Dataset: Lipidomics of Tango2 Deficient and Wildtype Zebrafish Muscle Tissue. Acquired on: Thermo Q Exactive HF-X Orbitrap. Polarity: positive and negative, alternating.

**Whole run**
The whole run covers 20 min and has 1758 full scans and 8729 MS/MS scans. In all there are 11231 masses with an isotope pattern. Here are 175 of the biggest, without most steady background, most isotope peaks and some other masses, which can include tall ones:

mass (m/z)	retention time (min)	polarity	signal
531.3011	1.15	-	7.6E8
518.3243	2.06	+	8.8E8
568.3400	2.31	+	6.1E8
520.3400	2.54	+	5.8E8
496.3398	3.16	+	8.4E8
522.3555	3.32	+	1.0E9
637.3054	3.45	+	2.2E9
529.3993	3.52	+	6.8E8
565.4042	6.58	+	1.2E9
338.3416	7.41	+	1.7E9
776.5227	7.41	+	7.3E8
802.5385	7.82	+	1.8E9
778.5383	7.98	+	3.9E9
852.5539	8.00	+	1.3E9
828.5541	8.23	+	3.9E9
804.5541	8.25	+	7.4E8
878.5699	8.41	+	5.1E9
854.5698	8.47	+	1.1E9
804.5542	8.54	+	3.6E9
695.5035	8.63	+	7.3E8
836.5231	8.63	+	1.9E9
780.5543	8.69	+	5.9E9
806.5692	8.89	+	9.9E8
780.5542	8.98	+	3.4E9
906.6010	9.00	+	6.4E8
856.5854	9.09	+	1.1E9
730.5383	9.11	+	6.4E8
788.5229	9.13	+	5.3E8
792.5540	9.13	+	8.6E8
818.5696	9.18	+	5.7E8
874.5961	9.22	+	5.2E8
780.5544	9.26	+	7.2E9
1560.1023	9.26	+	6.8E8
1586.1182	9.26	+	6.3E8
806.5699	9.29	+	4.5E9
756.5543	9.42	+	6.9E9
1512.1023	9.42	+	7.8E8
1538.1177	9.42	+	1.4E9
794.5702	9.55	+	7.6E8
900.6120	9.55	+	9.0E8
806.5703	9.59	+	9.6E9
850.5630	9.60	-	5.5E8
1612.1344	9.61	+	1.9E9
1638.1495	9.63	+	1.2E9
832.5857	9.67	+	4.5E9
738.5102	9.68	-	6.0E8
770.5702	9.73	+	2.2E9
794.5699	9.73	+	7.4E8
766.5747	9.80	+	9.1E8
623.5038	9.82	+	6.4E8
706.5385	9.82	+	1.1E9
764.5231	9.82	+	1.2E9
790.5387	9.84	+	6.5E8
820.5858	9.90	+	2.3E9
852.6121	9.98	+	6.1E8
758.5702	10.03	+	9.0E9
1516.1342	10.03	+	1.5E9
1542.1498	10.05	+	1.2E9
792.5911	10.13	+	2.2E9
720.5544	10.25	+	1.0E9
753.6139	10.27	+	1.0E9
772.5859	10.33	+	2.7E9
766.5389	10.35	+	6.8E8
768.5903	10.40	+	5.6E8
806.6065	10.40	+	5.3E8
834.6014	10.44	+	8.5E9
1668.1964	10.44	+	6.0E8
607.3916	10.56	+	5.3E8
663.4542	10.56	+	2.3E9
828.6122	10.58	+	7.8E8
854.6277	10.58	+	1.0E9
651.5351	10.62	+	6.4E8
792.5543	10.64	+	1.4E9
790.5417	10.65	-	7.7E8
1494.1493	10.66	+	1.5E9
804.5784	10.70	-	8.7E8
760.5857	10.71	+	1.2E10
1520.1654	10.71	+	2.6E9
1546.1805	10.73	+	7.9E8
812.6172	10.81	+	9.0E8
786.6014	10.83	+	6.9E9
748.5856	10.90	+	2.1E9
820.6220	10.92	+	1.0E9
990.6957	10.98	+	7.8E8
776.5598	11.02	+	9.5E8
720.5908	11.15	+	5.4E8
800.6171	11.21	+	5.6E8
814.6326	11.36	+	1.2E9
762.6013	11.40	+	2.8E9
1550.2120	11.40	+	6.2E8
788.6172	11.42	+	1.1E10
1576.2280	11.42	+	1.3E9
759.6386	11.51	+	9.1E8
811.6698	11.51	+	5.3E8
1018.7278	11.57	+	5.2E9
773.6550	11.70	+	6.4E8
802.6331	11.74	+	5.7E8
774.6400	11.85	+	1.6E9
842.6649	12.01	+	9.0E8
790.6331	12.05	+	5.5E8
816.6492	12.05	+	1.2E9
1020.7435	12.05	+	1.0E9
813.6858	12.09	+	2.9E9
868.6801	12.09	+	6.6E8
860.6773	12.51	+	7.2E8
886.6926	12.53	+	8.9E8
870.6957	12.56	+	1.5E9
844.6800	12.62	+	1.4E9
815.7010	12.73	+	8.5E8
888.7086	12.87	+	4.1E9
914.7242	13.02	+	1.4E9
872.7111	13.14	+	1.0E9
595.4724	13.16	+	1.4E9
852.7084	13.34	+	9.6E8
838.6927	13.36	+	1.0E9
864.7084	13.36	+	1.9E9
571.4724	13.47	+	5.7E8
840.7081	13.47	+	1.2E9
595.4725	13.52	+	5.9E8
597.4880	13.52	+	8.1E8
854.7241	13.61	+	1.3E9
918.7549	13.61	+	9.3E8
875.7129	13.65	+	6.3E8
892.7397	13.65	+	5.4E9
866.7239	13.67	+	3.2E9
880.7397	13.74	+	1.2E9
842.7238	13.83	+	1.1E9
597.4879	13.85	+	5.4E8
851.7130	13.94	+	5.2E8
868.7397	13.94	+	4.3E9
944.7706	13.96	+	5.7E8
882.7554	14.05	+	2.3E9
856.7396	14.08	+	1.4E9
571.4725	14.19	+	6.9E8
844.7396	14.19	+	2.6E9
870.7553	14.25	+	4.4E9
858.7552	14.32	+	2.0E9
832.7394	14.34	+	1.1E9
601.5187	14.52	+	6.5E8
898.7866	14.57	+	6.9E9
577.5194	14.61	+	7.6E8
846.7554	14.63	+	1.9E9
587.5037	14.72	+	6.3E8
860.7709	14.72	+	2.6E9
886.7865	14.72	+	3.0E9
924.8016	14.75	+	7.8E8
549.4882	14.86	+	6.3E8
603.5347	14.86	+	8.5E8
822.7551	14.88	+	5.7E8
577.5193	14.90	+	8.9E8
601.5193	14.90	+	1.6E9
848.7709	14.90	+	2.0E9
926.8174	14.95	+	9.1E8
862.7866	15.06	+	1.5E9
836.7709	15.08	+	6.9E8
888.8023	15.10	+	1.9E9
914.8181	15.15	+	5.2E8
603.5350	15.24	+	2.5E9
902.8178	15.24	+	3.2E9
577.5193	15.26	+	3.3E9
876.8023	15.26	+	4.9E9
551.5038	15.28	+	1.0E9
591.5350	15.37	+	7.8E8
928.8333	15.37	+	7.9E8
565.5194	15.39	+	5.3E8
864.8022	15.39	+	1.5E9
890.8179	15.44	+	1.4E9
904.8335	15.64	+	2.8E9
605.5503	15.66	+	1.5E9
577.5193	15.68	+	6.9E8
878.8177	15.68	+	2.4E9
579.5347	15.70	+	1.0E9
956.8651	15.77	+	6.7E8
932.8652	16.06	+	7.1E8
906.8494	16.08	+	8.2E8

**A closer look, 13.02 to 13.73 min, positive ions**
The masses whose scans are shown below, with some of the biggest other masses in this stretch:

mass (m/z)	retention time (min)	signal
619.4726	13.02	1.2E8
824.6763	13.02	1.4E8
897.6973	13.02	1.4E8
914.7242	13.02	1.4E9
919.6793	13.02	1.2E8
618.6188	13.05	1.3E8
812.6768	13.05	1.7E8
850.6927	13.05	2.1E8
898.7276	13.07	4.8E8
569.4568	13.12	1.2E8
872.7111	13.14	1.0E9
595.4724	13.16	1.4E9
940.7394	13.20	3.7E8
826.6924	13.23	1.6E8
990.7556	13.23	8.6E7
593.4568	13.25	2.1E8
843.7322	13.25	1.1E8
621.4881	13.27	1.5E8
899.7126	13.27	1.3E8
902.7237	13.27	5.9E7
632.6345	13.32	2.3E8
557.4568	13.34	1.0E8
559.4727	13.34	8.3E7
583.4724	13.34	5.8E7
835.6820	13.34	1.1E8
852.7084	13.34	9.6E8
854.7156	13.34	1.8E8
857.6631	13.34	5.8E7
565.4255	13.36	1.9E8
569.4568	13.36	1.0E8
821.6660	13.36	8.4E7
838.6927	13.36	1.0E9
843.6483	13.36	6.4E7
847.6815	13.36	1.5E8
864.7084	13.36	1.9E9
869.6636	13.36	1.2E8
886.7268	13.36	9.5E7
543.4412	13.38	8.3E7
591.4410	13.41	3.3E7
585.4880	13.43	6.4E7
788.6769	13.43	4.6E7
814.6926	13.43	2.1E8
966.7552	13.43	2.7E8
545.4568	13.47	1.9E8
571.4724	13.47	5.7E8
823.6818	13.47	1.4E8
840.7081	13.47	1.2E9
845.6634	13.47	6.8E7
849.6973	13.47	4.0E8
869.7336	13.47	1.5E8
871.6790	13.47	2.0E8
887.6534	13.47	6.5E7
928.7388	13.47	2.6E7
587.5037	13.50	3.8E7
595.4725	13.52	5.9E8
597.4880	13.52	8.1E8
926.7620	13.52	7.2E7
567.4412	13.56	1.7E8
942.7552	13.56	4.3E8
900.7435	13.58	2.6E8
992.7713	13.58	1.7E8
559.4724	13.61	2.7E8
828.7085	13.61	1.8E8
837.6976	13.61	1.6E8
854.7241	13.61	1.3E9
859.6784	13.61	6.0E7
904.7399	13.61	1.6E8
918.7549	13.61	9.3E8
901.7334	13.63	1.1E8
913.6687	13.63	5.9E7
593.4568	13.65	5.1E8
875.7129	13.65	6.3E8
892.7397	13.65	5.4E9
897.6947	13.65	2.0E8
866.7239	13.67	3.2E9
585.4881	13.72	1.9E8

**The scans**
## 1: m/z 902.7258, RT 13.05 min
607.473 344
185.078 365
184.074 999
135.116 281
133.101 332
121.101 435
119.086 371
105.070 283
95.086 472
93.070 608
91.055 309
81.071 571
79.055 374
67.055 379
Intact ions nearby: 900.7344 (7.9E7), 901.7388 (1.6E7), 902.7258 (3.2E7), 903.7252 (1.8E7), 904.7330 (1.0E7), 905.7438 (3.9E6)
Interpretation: Lipid: TG 55:10 (C58H92O6, [M+NH4]+).
Peaks: 607.473: C40H63O4+ | 135.116: C10H15+ | 133.101: C10H13+ | 121.101: C9H13+ | 119.086: C9H11+ | 105.070: C8H9+ | 95.086: C7H11+ | 93.070: C7H9+ | 91.055: C7H7+ | 81.071: C6H9+ | 79.055: C6H7+ | 67.055: C5H7+

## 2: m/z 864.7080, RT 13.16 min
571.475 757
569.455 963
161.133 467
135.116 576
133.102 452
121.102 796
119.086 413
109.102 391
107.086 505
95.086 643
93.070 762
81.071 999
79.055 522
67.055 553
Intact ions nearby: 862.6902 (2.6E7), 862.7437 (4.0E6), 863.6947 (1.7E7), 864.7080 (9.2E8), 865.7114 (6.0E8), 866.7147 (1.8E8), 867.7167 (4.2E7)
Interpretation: triacylglycerol; TG 52:8; C55H90O6; [M+NH4]+. Only the total of carbons and double bonds is known.
Peaks: 571.475: C37H63O4+ | 161.133: C12H17+ | 133.102: C10H13+ | 121.102: C9H13+ | 119.086: C9H11+ | 109.102: C8H13+ | 107.086: C8H11+ | 95.086: C7H11+ | 93.070: C7H9+ | 81.071: C6H9+ | 79.055: C6H7+ | 67.055: C5H7+

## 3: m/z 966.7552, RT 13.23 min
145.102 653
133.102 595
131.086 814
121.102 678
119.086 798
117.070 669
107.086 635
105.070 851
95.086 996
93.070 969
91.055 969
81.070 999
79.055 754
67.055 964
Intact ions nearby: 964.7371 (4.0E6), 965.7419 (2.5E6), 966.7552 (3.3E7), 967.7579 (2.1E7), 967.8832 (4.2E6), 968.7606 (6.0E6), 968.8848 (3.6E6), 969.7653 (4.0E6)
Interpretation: Composition C63H100NO6+; not identified further. Class: Glycerolipids.
Peaks: 145.102: C11H13+ | 133.102: C10H13+ | 131.086: C10H11+ | 121.102: C9H13+ | 119.086: C9H11+ | 117.070: C9H9+ | 107.086: C8H11+ | 105.070: C8H9+ | 95.086: C7H11+ | 93.070: C7H9+ | 91.055: C7H7+ | 81.070: C6H9+ | 79.055: C6H7+ | 67.055: C5H7+

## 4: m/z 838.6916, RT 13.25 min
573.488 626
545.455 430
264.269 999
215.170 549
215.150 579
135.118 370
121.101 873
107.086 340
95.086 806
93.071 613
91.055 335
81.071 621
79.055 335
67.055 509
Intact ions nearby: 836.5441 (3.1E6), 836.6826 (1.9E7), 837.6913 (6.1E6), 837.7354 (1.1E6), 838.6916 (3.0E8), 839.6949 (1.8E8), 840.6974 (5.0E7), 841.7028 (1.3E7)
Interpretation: Composition C53H92NO6+; not identified further. Class: Glycerolipids.
Peaks: 264.269: C18H34N+ | 135.118: C10H15+ | 121.101: C9H13+ | 107.086: C8H11+ | 95.086: C7H11+ | 93.071: C7H9+ | 91.055: C7H7+ | 81.071: C6H9+ | 79.055: C6H7+ | 67.055: C5H7+

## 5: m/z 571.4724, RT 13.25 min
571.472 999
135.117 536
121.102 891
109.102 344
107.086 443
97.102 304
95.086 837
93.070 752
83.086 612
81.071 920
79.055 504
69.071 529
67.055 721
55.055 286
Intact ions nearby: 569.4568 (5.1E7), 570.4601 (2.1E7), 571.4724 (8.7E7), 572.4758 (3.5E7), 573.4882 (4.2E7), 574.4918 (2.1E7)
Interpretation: Composition C37H63O4+; not identified further. Class: Glycerolipids.
Peaks: 571.472: C37H63O4+ precursor | 135.117: C10H15+ | 121.102: C9H13+ | 109.102: C8H13+ | 107.086: C8H11+ | 97.102: C7H13+ | 95.086: C7H11+ | 93.070: C7H9+ | 83.086: C6H11+ | 81.071: C6H9+ | 79.055: C6H7+ | 69.071: C5H9+ | 67.055: C5H7+ | 55.055: C4H7+

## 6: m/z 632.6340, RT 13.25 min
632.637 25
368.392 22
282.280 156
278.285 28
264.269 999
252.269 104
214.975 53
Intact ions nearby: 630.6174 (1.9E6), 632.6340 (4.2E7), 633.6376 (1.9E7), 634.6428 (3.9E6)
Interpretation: Level 3: Cer 18:1;O2/24:0 | C42H83NO3 | [M+H-H2O]+.
Peaks: 632.637: C42H82NO2+ precursor | 282.280: C18H36NO+ | 264.269: C18H34N+ | 252.269: C17H34N+

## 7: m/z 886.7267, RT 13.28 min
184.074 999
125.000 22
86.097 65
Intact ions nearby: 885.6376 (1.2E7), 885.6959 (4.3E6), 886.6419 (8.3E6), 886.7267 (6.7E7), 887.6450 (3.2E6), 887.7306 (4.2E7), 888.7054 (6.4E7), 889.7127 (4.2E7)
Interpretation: Lipid PC 43:1 (C51H100NO8P, [M+H]+); chains and positions are not fixed.
Peaks: 184.074: C5H15NO4P+ | 86.097: C5H12N+

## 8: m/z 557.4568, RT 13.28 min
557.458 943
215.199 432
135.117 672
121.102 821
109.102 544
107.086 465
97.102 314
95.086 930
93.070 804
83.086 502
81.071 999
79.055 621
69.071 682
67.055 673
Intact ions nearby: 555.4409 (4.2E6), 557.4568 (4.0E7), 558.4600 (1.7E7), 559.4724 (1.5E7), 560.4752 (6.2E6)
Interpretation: Composition C36H61O4+; not identified further. Class: Fatty Acyls.
Peaks: 557.458: C36H61O4+ precursor | 135.117: C10H15+ | 121.102: C9H13+ | 109.102: C8H13+ | 107.086: C8H11+ | 97.102: C7H13+ | 95.086: C7H11+ | 93.070: C7H9+ | 83.086: C6H11+ | 81.071: C6H9+ | 79.055: C6H7+ | 69.071: C5H9+ | 67.055: C5H7+

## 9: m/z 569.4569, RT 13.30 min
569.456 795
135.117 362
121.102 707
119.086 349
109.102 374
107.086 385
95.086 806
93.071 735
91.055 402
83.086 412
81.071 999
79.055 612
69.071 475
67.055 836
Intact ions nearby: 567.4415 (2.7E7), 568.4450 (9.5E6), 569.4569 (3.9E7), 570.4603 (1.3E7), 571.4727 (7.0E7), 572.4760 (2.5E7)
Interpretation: Composition C37H61O4+; not identified further. Class: Glycerolipids.
Peaks: 569.456: C37H61O4+ precursor | 135.117: C10H15+ | 121.102: C9H13+ | 119.086: C9H11+ | 109.102: C8H13+ | 107.086: C8H11+ | 95.086: C7H11+ | 93.071: C7H9+ | 91.055: C7H7+ | 83.086: C6H11+ | 81.071: C6H9+ | 79.055: C6H7+ | 69.071: C5H9+ | 67.055: C5H7+

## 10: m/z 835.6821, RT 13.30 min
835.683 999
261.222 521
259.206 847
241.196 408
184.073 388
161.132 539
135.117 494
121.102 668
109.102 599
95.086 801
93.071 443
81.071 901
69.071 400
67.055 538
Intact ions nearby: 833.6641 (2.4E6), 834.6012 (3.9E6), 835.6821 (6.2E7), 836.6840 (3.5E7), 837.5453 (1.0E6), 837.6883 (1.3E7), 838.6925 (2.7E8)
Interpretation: Small ions: 135.117 C10H15+, 121.102 C9H13+, 109.102 C8H13+, 95.086 C7H11+, 93.071 C7H9+, 81.071 C6H9+, 69.071 C5H9+, 67.055 C5H7+.

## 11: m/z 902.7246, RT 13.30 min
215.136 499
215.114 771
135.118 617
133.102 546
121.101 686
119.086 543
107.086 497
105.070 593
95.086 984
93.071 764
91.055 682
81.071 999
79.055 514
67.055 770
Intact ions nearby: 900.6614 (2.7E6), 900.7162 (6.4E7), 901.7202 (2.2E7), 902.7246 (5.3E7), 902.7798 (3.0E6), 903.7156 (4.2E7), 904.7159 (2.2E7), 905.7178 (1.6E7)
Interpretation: C58H96NO6+ fits the precursor's mass; [M+NH4]+ of C58H92O6. Structure not assigned.
Peaks: 135.118: C10H15+ | 133.102: C10H13+ | 121.101: C9H13+ | 119.086: C9H11+ | 107.086: C8H11+ | 105.070: C8H9+ | 95.086: C7H11+ | 93.071: C7H9+ | 91.055: C7H7+ | 81.071: C6H9+ | 79.055: C6H7+ | 67.055: C5H7+

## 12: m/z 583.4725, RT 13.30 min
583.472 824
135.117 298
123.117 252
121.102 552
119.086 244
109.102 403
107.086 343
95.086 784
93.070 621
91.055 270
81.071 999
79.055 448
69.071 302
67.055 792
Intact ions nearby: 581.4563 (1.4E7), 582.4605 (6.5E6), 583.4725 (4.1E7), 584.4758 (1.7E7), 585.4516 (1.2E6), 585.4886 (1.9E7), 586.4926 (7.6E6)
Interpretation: Composition C38H63O4+; not identified further. Class: Glycerolipids.
Peaks: 583.472: C38H63O4+ precursor | 135.117: C10H15+ | 123.117: C9H15+ | 121.102: C9H13+ | 119.086: C9H11+ | 109.102: C8H13+ | 107.086: C8H11+ | 95.086: C7H11+ | 93.070: C7H9+ | 91.055: C7H7+ | 81.071: C6H9+ | 79.055: C6H7+ | 69.071: C5H9+ | 67.055: C5H7+

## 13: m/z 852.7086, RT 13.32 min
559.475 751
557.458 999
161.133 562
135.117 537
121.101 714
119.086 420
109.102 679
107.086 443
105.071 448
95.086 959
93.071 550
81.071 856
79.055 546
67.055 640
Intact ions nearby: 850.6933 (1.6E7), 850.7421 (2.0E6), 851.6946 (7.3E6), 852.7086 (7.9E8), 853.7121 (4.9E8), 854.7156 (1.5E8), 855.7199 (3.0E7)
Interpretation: C54H94NO6+; most likely C54H90O6 as [M+NH4]+. No structure assigned. Class: Glycerolipids.
Peaks: 559.475: C36H63O4+ | 557.458: C36H61O4+ | 161.133: C12H17+ | 135.117: C10H15+ | 121.101: C9H13+ | 119.086: C9H11+ | 109.102: C8H13+ | 107.086: C8H11+ | 105.071: C8H9+ | 95.086: C7H11+ | 93.071: C7H9+ | 81.071: C6H9+ | 79.055: C6H7+ | 67.055: C5H7+

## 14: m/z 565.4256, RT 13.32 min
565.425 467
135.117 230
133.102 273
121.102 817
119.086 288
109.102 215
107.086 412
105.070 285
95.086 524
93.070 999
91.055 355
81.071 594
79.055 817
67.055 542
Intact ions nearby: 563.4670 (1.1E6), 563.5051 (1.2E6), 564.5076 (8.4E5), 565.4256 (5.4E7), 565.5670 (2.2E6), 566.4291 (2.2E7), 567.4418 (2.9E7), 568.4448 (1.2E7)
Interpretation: Composition C35H58NaO4+; not identified further. Another ion of the same compound would help confirm this.
Peaks: 565.425: C35H58NaO4+ precursor | 135.117: C10H15+ | 133.102: C10H13+ | 121.102: C9H13+ | 119.086: C9H11+ | 109.102: C8H13+ | 107.086: C8H11+ | 105.070: C8H9+ | 95.086: C7H11+ | 93.070: C7H9+ | 91.055: C7H7+ | 81.071: C6H9+ | 79.055: C6H7+ | 67.055: C5H7+

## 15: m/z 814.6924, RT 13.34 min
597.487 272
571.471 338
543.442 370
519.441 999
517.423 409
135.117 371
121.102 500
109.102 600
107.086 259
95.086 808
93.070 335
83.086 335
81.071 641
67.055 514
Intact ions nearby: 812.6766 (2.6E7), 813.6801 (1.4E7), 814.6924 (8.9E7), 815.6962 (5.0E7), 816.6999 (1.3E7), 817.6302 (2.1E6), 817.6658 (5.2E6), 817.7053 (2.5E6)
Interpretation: [M+NH4]+ of TG 48:5, C51H88O6 (rule-based lipid annotation).
Peaks: 543.442: C35H59O4+ | 519.441: C33H59O4+ | 135.117: C10H15+ | 121.102: C9H13+ | 109.102: C8H13+ | 107.086: C8H11+ | 95.086: C7H11+ | 93.070: C7H9+ | 83.086: C6H11+ | 81.071: C6H9+ | 67.055: C5H7+

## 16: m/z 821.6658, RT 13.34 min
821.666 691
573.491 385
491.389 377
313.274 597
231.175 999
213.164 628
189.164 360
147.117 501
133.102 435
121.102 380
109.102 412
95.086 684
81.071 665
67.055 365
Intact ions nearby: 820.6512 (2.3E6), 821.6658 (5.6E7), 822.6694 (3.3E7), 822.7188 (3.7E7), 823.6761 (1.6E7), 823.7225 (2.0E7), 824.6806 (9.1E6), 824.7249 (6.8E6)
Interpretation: Comes out with scan 4, and together they fit one molecule, C53H88O6, as [M+NH4]+ there and [M+H]+ here. So this ion is probably C53H89O6+.
Peaks: 821.666: C53H89O6+ precursor | 573.491: C37H65O4+ | 313.274: C19H37O3+ | 231.175: C16H23O+ | 213.164: C16H21+ | 189.164: C14H21+ | 147.117: C11H15+ | 133.102: C10H13+ | 121.102: C9H13+ | 109.102: C8H13+ | 95.086: C7H11+ | 81.071: C6H9+ | 67.055: C5H7+

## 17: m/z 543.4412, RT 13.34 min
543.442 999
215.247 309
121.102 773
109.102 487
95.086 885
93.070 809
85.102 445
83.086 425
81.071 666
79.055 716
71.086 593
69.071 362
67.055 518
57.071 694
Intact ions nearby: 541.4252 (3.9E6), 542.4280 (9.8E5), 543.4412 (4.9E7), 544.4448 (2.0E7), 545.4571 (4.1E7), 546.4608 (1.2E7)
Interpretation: Comes out with scan 15, whose fragments include this mass, so it may be a piece broken off in the ion source. Without that clue: Composition C35H59O4+; not identified further. Class: Glycerolipids.
Peaks: 543.442: C35H59O4+ precursor | 121.102: C9H13+ | 109.102: C8H13+ | 95.086: C7H11+ | 93.070: C7H9+ | 85.102: C6H13+ | 83.086: C6H11+ | 81.071: C6H9+ | 79.055: C6H7+ | 71.086: C5H11+ | 69.071: C5H9+ | 67.055: C5H7+ | 57.071: C4H9+

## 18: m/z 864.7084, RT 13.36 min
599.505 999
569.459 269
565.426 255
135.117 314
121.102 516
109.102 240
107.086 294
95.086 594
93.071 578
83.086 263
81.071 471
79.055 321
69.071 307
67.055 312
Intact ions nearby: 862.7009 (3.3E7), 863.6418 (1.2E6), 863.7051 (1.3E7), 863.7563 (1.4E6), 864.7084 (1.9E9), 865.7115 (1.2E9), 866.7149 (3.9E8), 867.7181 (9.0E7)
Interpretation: Lipid: TG 52:8 (C55H90O6, [M+NH4]+).
Peaks: 599.505: C39H67O4+ | 569.459: C37H61O4+ | 565.426: C37H57O4+ | 135.117: C10H15+ | 121.102: C9H13+ | 109.102: C8H13+ | 107.086: C8H11+ | 95.086: C7H11+ | 93.071: C7H9+ | 83.086: C6H11+ | 81.071: C6H9+ | 79.055: C6H7+ | 69.071: C5H9+ | 67.055: C5H7+

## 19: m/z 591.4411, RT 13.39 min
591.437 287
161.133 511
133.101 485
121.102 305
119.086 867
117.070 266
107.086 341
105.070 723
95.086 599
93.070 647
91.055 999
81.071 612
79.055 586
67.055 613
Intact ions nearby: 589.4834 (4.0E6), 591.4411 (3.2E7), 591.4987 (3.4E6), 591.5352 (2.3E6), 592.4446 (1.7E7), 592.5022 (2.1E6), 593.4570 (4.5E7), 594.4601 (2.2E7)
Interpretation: Composition C37H60NaO4+; not identified further. Another ion of the same compound would help confirm this.
Peaks: 591.437: C37H60NaO4+ precursor | 161.133: C12H17+ | 133.101: C10H13+ | 121.102: C9H13+ | 119.086: C9H11+ | 117.070: C9H9+ | 107.086: C8H11+ | 105.070: C8H9+ | 95.086: C7H11+ | 93.070: C7H9+ | 91.055: C7H7+ | 81.071: C6H9+ | 79.055: C6H7+ | 67.055: C5H7+

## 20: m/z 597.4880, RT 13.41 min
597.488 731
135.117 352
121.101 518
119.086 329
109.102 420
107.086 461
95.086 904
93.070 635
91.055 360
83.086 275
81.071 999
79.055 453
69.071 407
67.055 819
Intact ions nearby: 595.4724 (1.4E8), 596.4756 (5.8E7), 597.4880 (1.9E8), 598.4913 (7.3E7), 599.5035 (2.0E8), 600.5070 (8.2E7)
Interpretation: Composition C39H65O4+; not identified further. Class: Glycerolipids.
Peaks: 597.488: C39H65O4+ precursor | 135.117: C10H15+ | 121.101: C9H13+ | 119.086: C9H11+ | 109.102: C8H13+ | 107.086: C8H11+ | 95.086: C7H11+ | 93.070: C7H9+ | 91.055: C7H7+ | 83.086: C6H11+ | 81.071: C6H9+ | 79.055: C6H7+ | 69.071: C5H9+ | 67.055: C5H7+

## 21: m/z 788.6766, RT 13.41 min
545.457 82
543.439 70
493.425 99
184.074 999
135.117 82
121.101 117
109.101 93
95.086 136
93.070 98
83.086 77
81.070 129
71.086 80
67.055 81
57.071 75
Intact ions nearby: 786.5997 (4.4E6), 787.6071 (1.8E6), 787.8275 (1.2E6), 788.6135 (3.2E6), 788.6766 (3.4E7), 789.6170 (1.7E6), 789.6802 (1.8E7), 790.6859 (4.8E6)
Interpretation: Small ions: 135.117 C10H15+, 121.101 C9H13+, 109.101 C8H13+, 95.086 C7H11+, 93.070 C7H9+, 83.086 C6H11+, 81.070 C6H9+, 71.086 C5H11+, 67.055 C5H7+, 57.071 C4H9+.

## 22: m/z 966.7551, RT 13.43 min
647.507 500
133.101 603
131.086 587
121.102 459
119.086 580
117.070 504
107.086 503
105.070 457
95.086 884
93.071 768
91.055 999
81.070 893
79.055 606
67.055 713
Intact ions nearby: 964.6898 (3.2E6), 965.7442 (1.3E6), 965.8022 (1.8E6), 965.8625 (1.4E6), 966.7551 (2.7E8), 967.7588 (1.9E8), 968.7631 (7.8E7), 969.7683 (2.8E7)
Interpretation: C63H100NO6+; most likely C63H96O6 as [M+NH4]+. No structure assigned.
Peaks: 647.507: C43H67O4+ | 133.101: C10H13+ | 131.086: C10H11+ | 121.102: C9H13+ | 119.086: C9H11+ | 117.070: C9H9+ | 107.086: C8H11+ | 105.070: C8H9+ | 95.086: C7H11+ | 93.071: C7H9+ | 91.055: C7H7+ | 81.070: C6H9+ | 79.055: C6H7+ | 67.055: C5H7+

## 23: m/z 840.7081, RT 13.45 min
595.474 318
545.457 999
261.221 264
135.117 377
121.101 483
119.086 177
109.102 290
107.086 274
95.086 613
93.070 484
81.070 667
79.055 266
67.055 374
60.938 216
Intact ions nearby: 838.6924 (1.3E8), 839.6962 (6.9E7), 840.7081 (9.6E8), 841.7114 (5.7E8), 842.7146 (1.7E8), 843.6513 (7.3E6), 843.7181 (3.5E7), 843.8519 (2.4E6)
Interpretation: [M+NH4]+ of TG 50:6, C53H90O6 (rule-based lipid annotation).
Peaks: 595.474: C39H63O4+ | 545.457: C35H61O4+ | 135.117: C10H15+ | 121.101: C9H13+ | 119.086: C9H11+ | 109.102: C8H13+ | 107.086: C8H11+ | 95.086: C7H11+ | 93.070: C7H9+ | 81.070: C6H9+ | 79.055: C6H7+ | 67.055: C5H7+

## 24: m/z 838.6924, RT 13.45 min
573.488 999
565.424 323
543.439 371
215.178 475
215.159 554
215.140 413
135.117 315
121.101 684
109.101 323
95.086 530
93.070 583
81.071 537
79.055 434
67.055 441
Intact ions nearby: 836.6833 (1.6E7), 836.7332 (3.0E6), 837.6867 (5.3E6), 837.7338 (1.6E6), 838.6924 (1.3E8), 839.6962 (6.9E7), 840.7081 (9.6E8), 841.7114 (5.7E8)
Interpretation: Tentative composition C53H92NO6+.
Peaks: 573.488: C37H65O4+ | 135.117: C10H15+ | 121.101: C9H13+ | 109.101: C8H13+ | 95.086: C7H11+ | 93.070: C7H9+ | 81.071: C6H9+ | 79.055: C6H7+ | 67.055: C5H7+

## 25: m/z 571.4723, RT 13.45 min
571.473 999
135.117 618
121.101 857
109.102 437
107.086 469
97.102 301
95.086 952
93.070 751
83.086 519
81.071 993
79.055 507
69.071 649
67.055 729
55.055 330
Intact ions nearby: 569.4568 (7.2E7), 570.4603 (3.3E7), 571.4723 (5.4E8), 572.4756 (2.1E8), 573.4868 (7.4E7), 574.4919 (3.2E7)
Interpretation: Composition C37H63O4+; not identified further. Class: Glycerolipids.
Peaks: 571.473: C37H63O4+ precursor | 135.117: C10H15+ | 121.101: C9H13+ | 109.102: C8H13+ | 107.086: C8H11+ | 97.102: C7H13+ | 95.086: C7H11+ | 93.070: C7H9+ | 83.086: C6H11+ | 81.071: C6H9+ | 79.055: C6H7+ | 69.071: C5H9+ | 67.055: C5H7+ | 55.055: C4H7+

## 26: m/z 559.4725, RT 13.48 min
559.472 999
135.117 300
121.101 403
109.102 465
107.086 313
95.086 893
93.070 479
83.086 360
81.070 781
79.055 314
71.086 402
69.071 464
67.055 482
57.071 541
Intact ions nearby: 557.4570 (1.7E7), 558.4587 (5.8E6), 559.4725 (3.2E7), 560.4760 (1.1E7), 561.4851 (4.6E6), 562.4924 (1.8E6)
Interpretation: Tentative composition C36H63O4+.
Peaks: 559.472: C36H63O4+ precursor | 135.117: C10H15+ | 121.101: C9H13+ | 109.102: C8H13+ | 107.086: C8H11+ | 95.086: C7H11+ | 93.070: C7H9+ | 83.086: C6H11+ | 81.070: C6H9+ | 79.055: C6H7+ | 71.086: C5H11+ | 69.071: C5H9+ | 67.055: C5H7+ | 57.071: C4H9+

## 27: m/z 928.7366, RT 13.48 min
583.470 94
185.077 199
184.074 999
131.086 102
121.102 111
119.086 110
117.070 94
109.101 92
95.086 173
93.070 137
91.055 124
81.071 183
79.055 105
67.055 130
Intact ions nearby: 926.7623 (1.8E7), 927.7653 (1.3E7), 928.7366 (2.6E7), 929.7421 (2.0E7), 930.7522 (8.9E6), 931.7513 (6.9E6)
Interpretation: Small ions: 131.086 C10H11+, 121.102 C9H13+, 119.086 C9H11+, 117.070 C9H9+, 109.101 C8H13+, 95.086 C7H11+, 93.070 C7H9+, 91.055 C7H7+, 81.071 C6H9+, 79.055 C6H7+, 67.055 C5H7+.

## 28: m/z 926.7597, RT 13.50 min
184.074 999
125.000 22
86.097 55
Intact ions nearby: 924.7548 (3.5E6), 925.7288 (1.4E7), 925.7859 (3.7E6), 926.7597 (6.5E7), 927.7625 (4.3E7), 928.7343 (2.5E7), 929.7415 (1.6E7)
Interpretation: Lipid PC 46:2 (C54H104NO8P, [M+H]+); chains and positions are not fixed.
Peaks: 184.074: C5H15NO4P+ | 86.097: C5H12N+

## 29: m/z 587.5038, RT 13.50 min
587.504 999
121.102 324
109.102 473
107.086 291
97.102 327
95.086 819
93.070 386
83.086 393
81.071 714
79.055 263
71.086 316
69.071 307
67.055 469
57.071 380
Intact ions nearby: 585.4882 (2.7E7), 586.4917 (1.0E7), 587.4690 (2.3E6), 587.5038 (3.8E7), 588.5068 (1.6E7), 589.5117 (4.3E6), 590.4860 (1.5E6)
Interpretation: Tentative composition C38H67O4+.
Peaks: 587.504: C38H67O4+ precursor | 121.102: C9H13+ | 109.102: C8H13+ | 107.086: C8H11+ | 97.102: C7H13+ | 95.086: C7H11+ | 93.070: C7H9+ | 83.086: C6H11+ | 81.071: C6H9+ | 79.055: C6H7+ | 71.086: C5H11+ | 69.071: C5H9+ | 67.055: C5H7+ | 57.071: C4H9+

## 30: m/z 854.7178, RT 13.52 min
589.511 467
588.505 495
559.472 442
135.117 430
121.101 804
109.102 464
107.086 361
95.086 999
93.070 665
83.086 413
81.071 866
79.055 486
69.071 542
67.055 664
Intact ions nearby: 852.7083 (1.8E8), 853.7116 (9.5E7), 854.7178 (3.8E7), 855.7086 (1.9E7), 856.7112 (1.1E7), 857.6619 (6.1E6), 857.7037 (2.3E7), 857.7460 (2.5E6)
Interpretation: Tentative composition C54H94NO6+. The selected precursor is its M+2 isotope peak.

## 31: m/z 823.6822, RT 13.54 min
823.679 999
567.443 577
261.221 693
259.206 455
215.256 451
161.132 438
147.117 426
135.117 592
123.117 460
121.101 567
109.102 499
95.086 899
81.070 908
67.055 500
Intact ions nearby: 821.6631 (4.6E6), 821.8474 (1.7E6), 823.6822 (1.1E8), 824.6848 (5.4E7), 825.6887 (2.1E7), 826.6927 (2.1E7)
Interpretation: Comes out with scan 23, and together they fit one molecule, C53H90O6, as [M+NH4]+ there and [M+H]+ here. Without that clue: Small ions: 147.117 C11H15+, 135.117 C10H15+, 123.117 C9H15+, 121.101 C9H13+, 109.102 C8H13+, 95.086 C7H11+, 81.070 C6H9+, 67.055 C5H7+.

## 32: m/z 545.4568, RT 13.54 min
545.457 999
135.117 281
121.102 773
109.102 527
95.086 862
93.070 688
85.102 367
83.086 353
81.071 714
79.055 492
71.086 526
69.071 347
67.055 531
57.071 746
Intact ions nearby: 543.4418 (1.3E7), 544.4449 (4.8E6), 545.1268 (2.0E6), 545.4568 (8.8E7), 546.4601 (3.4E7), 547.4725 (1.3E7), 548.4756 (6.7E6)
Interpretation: Comes out with scan 23, whose fragments include this mass, so it may be a piece formed before the scan. Without that clue: Tentative composition C35H61O4+.
Peaks: 545.457: C35H61O4+ precursor | 135.117: C10H15+ | 121.102: C9H13+ | 109.102: C8H13+ | 95.086: C7H11+ | 93.070: C7H9+ | 85.102: C6H13+ | 83.086: C6H11+ | 81.071: C6H9+ | 79.055: C6H7+ | 71.086: C5H11+ | 69.071: C5H9+ | 67.055: C5H7+ | 57.071: C4H9+

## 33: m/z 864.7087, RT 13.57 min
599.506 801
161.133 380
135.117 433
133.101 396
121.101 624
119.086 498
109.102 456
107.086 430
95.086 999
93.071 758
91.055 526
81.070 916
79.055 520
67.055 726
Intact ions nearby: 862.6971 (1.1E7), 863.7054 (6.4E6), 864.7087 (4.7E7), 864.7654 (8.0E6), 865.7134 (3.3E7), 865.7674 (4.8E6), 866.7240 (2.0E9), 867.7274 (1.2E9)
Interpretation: Tentative composition C55H94NO6+.
Peaks: 599.506: C39H67O4+ | 161.133: C12H17+ | 135.117: C10H15+ | 133.101: C10H13+ | 121.101: C9H13+ | 119.086: C9H11+ | 109.102: C8H13+ | 107.086: C8H11+ | 95.086: C7H11+ | 93.071: C7H9+ | 91.055: C7H7+ | 81.070: C6H9+ | 79.055: C6H7+ | 67.055: C5H7+

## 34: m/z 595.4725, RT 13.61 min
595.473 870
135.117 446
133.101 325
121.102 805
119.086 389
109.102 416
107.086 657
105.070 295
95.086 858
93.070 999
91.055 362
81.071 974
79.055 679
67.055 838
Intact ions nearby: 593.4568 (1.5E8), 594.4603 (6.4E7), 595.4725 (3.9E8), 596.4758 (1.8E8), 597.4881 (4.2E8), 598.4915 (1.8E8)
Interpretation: Appears at about the same time as scan 23, which has this ion among its fragments, so it may be a piece broken off in the ion source. Going by this scan only: Composition C39H63O4+; not identified further. Class: Glycerolipids.
Peaks: 595.473: C39H63O4+ precursor | 135.117: C10H15+ | 133.101: C10H13+ | 121.102: C9H13+ | 119.086: C9H11+ | 109.102: C8H13+ | 107.086: C8H11+ | 105.070: C8H9+ | 95.086: C7H11+ | 93.070: C7H9+ | 91.055: C7H7+ | 81.071: C6H9+ | 79.055: C6H7+ | 67.055: C5H7+

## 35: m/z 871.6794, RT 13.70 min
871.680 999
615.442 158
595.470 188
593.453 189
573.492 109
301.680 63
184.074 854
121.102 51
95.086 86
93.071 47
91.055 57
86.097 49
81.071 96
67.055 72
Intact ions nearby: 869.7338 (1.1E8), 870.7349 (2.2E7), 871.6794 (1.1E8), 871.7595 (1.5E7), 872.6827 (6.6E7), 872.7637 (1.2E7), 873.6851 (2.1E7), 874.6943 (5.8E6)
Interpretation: Small ions: 121.102 C9H13+, 95.086 C7H11+, 93.071 C7H9+, 91.055 C7H7+, 86.097 C5H12N+, 81.071 C6H9+, 67.055 C5H7+.

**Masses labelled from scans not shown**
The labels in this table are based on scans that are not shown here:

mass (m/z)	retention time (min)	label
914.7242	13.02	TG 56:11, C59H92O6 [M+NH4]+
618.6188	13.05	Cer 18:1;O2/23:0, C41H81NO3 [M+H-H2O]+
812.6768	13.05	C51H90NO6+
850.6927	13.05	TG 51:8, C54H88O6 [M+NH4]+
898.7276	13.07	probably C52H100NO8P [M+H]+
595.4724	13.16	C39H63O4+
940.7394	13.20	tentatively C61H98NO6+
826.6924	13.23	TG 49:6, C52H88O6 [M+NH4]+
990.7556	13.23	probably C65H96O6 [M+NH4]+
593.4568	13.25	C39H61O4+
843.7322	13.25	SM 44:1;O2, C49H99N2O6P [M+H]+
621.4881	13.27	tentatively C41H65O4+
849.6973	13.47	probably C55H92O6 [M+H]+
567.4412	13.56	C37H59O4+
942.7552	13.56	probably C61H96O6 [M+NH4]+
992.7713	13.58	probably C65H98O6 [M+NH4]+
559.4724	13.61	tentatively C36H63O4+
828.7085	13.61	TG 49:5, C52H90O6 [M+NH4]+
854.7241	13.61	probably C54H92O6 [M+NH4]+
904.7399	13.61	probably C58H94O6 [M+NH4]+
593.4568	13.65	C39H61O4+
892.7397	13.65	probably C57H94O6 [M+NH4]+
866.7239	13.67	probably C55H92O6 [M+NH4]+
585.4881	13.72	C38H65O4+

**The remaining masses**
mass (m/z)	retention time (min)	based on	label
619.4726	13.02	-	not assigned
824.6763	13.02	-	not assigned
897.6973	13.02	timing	probably [M+H]+ of the molecule that gives 914.7242 (TG 56:11)
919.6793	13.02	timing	probably [M+Na]+ of the molecule that gives 914.7242 (TG 56:11)
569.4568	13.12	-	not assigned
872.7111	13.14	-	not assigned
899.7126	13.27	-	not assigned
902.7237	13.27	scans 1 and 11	TG 55:10, C58H92O6 [M+NH4]+
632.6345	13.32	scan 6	Cer 18:1;O2/24:0, C42H83NO3 [M+H-H2O]+
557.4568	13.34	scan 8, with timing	C36H61O4+, probably an in-source fragment of the molecule that gives 852.7084 (C54H90O6)
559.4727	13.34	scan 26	tentatively C36H63O4+
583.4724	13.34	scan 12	C38H63O4+
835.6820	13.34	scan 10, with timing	probably [M+H]+ of the molecule that gives 852.7084 (C54H90O6)
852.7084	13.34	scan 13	probably C54H90O6 [M+NH4]+
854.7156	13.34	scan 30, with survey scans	probably an isotope peak of 852.7084
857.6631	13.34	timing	probably [M+Na]+ of the molecule that gives 852.7084 (C54H90O6)
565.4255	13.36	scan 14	probably C35H58NaO4+
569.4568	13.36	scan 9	C37H61O4+
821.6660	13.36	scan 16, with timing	probably [M+H]+ of the molecule that gives 838.6927 (C53H88O6)
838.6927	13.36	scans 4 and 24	C53H92NO6+, which with 821.6660 and 843.6483 fits [M+NH4]+ of C53H88O6
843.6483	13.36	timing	probably [M+Na]+ of the molecule that gives 838.6927 (C53H88O6)
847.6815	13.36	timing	probably [M+H]+ of the molecule that gives 864.7084 (TG 52:8)
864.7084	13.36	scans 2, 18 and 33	TG 52:8, C55H90O6 [M+NH4]+
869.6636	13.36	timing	probably [M+Na]+ of the molecule that gives 864.7084 (TG 52:8)
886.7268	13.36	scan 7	PC 43:1, C51H100NO8P [M+H]+
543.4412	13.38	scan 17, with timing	C35H59O4+, probably an in-source fragment of the molecule that gives 814.6926 (TG 48:5)
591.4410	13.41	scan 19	probably C37H60NaO4+
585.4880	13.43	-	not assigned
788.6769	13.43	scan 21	not assigned
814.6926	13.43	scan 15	TG 48:5, C51H88O6 [M+NH4]+
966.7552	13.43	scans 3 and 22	probably C63H96O6 [M+NH4]+
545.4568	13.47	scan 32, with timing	C35H61O4+, probably an in-source fragment of the molecule that gives 840.7081 (TG 50:6)
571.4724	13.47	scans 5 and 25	C37H63O4+
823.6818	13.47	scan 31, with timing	probably [M+H]+ of the molecule that gives 840.7081 (TG 50:6)
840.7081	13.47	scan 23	TG 50:6, C53H90O6 [M+NH4]+
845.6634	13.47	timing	probably [M+Na]+ of the molecule that gives 840.7081 (TG 50:6)
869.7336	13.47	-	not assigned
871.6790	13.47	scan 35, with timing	probably [M+Na]+ of the molecule that gives 849.6973 (C55H92O6)
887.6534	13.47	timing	probably [M+K]+ of the molecule that gives 849.6973 (C55H92O6)
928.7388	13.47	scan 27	not assigned
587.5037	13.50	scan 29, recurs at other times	tentatively C38H67O4+ (perhaps background, or a peak's tail)
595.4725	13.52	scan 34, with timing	C39H63O4+, probably an in-source fragment of the molecule that gives 840.7081 (TG 50:6)
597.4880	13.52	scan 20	C39H65O4+
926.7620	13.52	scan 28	PC 46:2, C54H104NO8P [M+H]+
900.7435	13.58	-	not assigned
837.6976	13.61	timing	probably [M+H]+ of the molecule that gives 854.7241 (C54H92O6)
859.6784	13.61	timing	probably [M+Na]+ of the molecule that gives 854.7241 (C54H92O6)
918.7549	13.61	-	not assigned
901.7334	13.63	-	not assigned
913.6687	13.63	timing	probably [M+K]+ of the molecule that gives 892.7397 (C57H94O6)
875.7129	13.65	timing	probably [M+H]+ of the molecule that gives 892.7397 (C57H94O6)
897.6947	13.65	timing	probably [M+Na]+ of the molecule that gives 892.7397 (C57H94O6)

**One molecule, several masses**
- At 13.02 min, 3 masses probably come from one molecule, TG 56:11 (C59H92O6): 914.7242 [M+NH4]+, 897.6973 [M+H]+ and 919.6793 [M+Na]+.
- At 13.34 min, 4 masses probably come from one molecule, C54H90O6: 852.7084 [M+NH4]+, 835.6820 [M+H]+, 857.6631 [M+Na]+ and 557.4568 fragment.
- At 13.36 min, 3 masses probably come from one molecule, TG 52:8 (C55H90O6): 864.7084 [M+NH4]+, 847.6815 [M+H]+ and 869.6636 [M+Na]+.
- At 13.36 min, 3 masses probably come from one molecule, C53H88O6: 838.6927 [M+NH4]+, 821.6660 [M+H]+ and 843.6483 [M+Na]+.
- At 13.43 min, 2 masses probably come from one molecule, TG 48:5 (C51H88O6): 814.6926 [M+NH4]+ and 543.4412 fragment.
- At 13.47 min, 5 masses probably come from one molecule, TG 50:6 (C53H90O6): 840.7081 [M+NH4]+, 823.6818 [M+H]+, 845.6634 [M+Na]+, 545.4568 fragment and 595.4725 fragment.
- At 13.47 min, 3 masses probably come from one molecule, C55H92O6: 849.6973 [M+H]+, 871.6790 [M+Na]+ and 887.6534 [M+K]+.
- At 13.61 min, 3 masses probably come from one molecule, C54H92O6: 854.7241 [M+NH4]+, 837.6976 [M+H]+ and 859.6784 [M+Na]+.
- At 13.65 min, 4 masses probably come from one molecule, C57H94O6: 892.7397 [M+NH4]+, 875.7129 [M+H]+, 897.6947 [M+Na]+ and 913.6687 [M+K]+.